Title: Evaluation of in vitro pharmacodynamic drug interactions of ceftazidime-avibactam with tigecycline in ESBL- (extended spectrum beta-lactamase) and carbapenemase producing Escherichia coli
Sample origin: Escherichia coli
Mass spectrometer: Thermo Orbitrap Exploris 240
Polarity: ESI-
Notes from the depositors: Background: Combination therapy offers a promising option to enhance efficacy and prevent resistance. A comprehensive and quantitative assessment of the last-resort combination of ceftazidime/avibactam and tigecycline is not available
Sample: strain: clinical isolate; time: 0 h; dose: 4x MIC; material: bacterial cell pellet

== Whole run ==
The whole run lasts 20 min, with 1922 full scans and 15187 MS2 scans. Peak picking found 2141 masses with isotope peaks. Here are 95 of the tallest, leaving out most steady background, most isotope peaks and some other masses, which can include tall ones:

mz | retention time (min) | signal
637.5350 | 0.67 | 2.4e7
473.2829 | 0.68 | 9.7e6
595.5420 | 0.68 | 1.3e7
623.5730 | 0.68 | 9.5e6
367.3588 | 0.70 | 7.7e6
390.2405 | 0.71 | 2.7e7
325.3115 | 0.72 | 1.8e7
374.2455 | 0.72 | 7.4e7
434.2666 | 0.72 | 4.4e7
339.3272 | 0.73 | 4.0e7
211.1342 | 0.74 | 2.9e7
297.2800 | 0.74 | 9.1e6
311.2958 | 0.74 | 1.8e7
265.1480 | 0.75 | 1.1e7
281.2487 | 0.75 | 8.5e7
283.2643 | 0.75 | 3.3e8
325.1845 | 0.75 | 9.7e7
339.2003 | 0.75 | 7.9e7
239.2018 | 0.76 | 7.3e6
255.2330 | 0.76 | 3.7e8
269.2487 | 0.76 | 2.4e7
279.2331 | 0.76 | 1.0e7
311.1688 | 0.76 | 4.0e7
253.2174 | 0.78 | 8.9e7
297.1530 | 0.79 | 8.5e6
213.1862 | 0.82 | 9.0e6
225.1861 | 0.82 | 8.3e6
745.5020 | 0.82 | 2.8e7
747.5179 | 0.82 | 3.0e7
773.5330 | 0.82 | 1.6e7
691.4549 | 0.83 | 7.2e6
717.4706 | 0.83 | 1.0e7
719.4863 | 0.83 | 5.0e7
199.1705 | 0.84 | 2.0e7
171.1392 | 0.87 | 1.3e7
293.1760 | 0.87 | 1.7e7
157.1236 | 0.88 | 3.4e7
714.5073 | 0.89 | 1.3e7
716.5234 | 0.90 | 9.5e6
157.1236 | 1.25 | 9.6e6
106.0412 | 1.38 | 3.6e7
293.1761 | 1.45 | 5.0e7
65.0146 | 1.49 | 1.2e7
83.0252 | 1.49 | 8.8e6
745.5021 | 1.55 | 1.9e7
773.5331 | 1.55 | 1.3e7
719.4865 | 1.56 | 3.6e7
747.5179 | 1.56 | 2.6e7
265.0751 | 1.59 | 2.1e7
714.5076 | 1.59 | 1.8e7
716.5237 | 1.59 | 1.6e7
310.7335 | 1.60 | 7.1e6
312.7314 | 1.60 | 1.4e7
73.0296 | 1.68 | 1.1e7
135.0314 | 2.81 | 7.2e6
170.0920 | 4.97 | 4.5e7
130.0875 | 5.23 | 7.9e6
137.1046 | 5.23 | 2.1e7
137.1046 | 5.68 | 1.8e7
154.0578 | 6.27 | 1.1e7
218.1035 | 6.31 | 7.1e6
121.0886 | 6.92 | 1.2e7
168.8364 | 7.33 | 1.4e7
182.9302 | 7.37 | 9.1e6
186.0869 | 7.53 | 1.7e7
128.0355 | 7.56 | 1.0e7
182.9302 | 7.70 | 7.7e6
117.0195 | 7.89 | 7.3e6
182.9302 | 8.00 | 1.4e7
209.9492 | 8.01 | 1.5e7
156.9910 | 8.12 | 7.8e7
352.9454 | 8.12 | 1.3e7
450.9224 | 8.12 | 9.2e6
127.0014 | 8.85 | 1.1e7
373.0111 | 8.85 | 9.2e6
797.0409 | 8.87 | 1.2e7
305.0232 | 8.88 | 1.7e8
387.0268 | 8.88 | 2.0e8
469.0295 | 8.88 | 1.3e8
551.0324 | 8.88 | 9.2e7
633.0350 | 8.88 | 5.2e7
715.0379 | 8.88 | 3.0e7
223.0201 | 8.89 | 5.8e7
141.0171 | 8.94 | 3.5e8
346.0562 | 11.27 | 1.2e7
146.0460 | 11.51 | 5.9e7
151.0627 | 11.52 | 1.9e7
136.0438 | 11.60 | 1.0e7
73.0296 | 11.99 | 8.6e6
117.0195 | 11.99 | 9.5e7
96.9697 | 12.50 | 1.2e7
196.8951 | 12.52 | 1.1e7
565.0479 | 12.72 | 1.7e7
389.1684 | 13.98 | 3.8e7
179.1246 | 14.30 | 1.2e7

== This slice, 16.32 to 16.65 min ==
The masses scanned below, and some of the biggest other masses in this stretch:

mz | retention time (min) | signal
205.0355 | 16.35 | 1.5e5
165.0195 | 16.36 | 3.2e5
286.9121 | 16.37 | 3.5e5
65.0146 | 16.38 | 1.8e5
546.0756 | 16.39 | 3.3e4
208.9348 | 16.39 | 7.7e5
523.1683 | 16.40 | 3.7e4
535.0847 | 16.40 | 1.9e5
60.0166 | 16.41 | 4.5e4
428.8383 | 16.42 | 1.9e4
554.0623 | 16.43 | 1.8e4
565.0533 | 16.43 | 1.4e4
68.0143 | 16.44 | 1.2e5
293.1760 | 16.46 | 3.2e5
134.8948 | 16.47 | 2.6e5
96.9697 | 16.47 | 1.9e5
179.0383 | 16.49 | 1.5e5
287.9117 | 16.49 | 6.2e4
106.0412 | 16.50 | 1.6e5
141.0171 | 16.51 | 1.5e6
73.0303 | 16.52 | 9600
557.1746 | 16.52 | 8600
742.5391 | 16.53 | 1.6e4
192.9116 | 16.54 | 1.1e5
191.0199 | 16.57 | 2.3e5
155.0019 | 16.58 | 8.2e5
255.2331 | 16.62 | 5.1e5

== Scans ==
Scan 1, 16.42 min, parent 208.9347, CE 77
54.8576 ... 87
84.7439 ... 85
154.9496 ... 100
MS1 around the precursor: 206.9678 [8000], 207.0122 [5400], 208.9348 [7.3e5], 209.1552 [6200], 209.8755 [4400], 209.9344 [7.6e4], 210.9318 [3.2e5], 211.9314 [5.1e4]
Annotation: Best ion formula, uncertain: C5H3Cl2N2OS-. This scan alone may not settle the call. Much of the strong signal is not assigned to this ion.

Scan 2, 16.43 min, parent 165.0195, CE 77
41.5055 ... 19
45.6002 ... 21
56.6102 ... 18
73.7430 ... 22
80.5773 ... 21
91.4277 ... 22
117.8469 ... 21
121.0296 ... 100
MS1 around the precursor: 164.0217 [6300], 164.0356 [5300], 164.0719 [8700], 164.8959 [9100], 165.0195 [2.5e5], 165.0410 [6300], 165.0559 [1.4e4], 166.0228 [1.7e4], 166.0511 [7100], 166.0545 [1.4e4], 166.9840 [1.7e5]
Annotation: The ion is C8H5O4-. This scan alone may not settle the call. Much of the strong signal is not assigned to this ion.

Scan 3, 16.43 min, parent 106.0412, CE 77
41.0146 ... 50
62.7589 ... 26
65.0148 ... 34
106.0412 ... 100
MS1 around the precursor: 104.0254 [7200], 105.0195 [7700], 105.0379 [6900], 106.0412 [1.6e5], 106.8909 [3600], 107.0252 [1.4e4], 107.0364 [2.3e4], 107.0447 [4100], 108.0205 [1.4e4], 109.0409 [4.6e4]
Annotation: Ion C5H4N3-, likely [M-H]- of C5H5N3; structure open.
Structure candidates for C5H5N3 [M-H]-, most likely first:
  5-ethynyl-1H-imidazol-2-amine, C#Cc1cnc(N)[nH]1 0.10
  CC(CC#N)=NC#N (in silico) 0.04
  none of these 0.86
Peak formulas, by exact mass:
  65.0148 C3HN2- (loss of C2H3N)
  106.0412 precursor

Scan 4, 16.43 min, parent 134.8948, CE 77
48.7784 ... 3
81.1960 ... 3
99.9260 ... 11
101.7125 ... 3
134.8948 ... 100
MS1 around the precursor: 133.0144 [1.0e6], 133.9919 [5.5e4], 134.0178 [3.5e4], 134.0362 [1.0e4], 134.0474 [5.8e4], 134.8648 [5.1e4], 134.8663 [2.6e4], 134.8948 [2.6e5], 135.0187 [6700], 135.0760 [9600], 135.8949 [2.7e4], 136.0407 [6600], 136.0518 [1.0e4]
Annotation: Reads as inorganic or metal-containing ion. This scan alone may not settle the call.

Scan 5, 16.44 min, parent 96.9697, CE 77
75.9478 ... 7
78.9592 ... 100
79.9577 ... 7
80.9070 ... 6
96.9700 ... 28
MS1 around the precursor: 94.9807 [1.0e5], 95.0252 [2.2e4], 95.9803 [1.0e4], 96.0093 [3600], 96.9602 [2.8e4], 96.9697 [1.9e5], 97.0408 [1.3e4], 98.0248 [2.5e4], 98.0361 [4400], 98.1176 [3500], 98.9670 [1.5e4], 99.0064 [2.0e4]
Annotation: Best ion formula, uncertain: CH2ClO3-. This scan alone may not settle the call.
Structure candidates for CH3ClO3 [M-H]-, most likely first:
  chloromethanetriol, OC(O)(O)Cl 0.21
  none of these 0.79
Peak formulas, by exact mass:
  78.9592 CClO2- (loss of H2O)
  96.9700 precursor

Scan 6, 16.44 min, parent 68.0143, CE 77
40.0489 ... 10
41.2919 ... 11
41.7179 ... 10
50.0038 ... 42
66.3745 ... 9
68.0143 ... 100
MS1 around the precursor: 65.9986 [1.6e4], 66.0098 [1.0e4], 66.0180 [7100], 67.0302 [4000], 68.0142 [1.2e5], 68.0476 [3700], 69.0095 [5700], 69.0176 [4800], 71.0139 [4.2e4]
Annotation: Ion C3H2NO-, likely [M-H]- of C3H3NO; structure open. This scan alone may not settle the call.
Peak formulas, by exact mass:
  50.0038 C3N- (loss of H2O)
  68.0143 precursor

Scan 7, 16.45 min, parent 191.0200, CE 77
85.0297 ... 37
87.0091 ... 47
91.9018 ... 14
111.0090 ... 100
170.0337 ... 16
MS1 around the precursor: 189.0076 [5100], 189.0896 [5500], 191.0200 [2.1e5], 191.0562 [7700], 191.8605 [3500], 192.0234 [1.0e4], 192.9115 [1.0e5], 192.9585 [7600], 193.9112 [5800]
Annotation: [M-H]- of C6H8O7; a weak lead is Citric acid, O=C(O)CC(O)(CC(=O)O)C(=O)O or something close to it.
Structure candidates for C6H8O7 [M-H]-, most likely first:
  Citric acid, O=C(O)CC(O)(CC(=O)O)C(=O)O 0.48
  2-(dioxiran-3-ylmethyl)-2-hydroxybutanedioic acid, O=C(O)CC(O)(CC1OO1)C(=O)O 0.09
  Glucaro-1,4-lactone, O=C1OC(C(O)C(=O)O)C(O)C1O 0.03
  none of these 0.40
Peak formulas, by exact mass:
  85.0297 C4H5O2-
  87.0091 C3H3O3-
  111.0090 C5H3O3- (loss of CH4O4)

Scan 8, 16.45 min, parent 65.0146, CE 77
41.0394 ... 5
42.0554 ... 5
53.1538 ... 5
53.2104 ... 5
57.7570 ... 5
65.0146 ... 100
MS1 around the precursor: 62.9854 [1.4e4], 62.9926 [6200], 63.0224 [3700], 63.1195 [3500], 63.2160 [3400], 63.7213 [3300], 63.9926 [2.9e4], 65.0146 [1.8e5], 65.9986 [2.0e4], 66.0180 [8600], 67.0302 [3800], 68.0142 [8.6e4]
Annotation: Best ion formula, uncertain: C3HN2-. This scan alone may not settle the call.

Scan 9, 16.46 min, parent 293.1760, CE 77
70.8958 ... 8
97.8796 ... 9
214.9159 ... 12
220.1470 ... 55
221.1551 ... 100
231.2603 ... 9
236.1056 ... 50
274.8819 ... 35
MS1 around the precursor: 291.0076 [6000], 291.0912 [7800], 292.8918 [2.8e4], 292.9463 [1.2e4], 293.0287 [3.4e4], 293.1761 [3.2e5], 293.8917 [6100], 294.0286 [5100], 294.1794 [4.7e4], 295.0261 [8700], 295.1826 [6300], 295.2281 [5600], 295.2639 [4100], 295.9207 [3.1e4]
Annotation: Candidate ion formulas, none certain: C17H25O4-, score 0.85. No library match.

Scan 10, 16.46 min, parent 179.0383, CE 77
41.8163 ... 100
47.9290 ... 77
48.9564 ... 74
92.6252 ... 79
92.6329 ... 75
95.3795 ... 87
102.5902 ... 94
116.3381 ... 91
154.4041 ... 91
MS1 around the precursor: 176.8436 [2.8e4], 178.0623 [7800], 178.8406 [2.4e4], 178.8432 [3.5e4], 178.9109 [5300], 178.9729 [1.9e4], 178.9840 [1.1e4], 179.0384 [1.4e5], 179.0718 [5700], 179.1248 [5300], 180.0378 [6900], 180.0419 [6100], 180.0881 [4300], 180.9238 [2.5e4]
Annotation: Best ion formula, uncertain: C6H11O4S-. This scan alone may not settle the call. Much of the strong signal is not assigned to this ion.

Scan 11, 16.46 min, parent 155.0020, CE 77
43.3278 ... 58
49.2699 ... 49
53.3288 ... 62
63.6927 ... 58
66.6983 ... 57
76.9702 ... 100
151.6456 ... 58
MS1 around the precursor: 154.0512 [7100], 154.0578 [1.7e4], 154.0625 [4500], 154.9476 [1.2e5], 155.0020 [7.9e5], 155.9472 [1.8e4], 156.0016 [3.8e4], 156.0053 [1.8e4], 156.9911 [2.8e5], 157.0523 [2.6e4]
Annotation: The ion is C3H7O5S-. This scan alone may not settle the call.

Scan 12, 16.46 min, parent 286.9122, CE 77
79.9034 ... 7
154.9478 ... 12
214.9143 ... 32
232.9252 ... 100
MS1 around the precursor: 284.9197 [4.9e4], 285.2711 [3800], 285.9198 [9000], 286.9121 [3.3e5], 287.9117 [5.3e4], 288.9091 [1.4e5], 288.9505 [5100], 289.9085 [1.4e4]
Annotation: Reads as inorganic or metal-containing ion. This scan alone may not settle the call.

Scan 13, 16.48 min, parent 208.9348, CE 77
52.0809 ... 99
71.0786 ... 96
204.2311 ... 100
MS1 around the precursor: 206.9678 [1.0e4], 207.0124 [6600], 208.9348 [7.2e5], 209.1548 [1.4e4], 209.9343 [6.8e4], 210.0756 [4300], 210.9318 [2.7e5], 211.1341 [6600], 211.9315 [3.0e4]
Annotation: Best ion formula, uncertain: C5H3Cl2N2OS-. This scan alone may not settle the call. Much of the strong signal is not assigned to this ion.

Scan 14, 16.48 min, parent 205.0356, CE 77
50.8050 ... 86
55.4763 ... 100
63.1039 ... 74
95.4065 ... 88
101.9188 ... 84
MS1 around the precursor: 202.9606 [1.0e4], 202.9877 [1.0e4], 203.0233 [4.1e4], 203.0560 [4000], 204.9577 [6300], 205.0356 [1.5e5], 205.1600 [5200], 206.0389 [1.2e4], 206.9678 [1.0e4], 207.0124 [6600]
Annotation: The ion is C7H9O7-. This scan alone may not settle the call. Much of the strong signal is not assigned to this ion.

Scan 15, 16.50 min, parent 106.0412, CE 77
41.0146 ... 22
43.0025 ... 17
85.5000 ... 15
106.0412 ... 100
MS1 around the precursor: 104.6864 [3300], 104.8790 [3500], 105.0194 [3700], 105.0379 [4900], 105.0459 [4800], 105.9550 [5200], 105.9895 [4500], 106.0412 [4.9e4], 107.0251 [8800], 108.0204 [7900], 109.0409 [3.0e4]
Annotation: The ion is C5H4N3-. This scan alone may not settle the call.

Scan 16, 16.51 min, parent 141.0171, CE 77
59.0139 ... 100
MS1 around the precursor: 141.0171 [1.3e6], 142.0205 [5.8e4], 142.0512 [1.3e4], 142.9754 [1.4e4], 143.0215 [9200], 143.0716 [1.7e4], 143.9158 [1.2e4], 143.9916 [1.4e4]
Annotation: Best ion formula, uncertain: C4H6NaO4-. Another ion of the same compound would help confirm this.
Peak formulas, by exact mass:
  59.0139 C2H3O2- (loss of C2H3NaO2)

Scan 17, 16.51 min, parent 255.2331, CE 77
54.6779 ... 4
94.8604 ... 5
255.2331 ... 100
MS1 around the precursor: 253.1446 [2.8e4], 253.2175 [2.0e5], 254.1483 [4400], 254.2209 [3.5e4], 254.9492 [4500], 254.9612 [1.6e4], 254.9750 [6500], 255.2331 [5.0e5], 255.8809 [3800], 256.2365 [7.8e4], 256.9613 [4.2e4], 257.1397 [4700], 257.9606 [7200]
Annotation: The ion is C16H31O2-. This scan alone may not settle the call.

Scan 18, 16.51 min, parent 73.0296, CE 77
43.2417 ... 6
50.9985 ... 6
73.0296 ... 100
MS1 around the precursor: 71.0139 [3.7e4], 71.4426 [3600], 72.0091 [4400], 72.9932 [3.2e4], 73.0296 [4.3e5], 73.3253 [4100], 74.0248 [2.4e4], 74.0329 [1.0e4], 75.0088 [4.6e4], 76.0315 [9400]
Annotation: Best ion formula, uncertain: C3H5O2-. This scan alone may not settle the call.

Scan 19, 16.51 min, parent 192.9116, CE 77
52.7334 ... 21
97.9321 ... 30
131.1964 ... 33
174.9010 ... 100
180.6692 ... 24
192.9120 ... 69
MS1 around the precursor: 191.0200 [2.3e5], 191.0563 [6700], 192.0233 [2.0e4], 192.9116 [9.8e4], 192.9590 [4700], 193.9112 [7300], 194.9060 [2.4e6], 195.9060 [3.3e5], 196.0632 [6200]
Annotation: Reads as inorganic or metal-containing ion. This scan alone may not settle the call.

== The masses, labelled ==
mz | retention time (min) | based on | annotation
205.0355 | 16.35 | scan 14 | probably C7H9O7- (the spectrum may be mixed)
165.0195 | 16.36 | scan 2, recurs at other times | probably C8H5O4- (the spectrum may be mixed) (perhaps background, or a peak's tail)
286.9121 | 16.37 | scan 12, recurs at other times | probably an inorganic or metal-containing ion (perhaps background, or a peak's tail)
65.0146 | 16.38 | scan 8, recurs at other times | tentatively C3HN2- (perhaps background, or a peak's tail)
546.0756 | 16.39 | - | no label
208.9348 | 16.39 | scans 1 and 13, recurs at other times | tentatively C5H3Cl2N2OS- (the spectrum may be mixed) (perhaps background, or a peak's tail)
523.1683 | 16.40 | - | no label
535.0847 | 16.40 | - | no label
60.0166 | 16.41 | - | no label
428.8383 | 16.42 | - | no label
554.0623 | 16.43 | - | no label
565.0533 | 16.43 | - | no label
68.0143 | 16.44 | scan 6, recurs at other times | probably C3H3NO [M-H]- (perhaps background, or a peak's tail)
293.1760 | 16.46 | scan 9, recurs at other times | no label (perhaps background, or a peak's tail)
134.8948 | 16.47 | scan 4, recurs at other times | probably an inorganic or metal-containing ion (perhaps background, or a peak's tail)
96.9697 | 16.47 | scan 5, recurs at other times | tentatively CH2ClO3- (perhaps background, or a peak's tail)
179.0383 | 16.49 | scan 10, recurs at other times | tentatively C6H11O4S- (the spectrum may be mixed) (perhaps background, or a peak's tail)
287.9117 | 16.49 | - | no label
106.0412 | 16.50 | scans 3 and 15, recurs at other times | probably C5H5N3 [M-H]- (perhaps background, or a peak's tail)
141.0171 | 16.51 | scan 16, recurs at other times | tentatively C4H6NaO4- (perhaps background, or a peak's tail)
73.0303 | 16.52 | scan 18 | tentatively C3H5O2-
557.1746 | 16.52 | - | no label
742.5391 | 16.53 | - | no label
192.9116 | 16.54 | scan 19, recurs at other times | probably an inorganic or metal-containing ion (perhaps background, or a peak's tail)
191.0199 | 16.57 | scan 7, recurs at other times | tentatively Citric acid or an isomer, C6H8O7 [M-H]- (perhaps background, or a peak's tail)
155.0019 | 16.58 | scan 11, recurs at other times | probably C3H7O5S- (perhaps background, or a peak's tail)
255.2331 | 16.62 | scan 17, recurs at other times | probably C16H31O2- (perhaps background, or a peak's tail)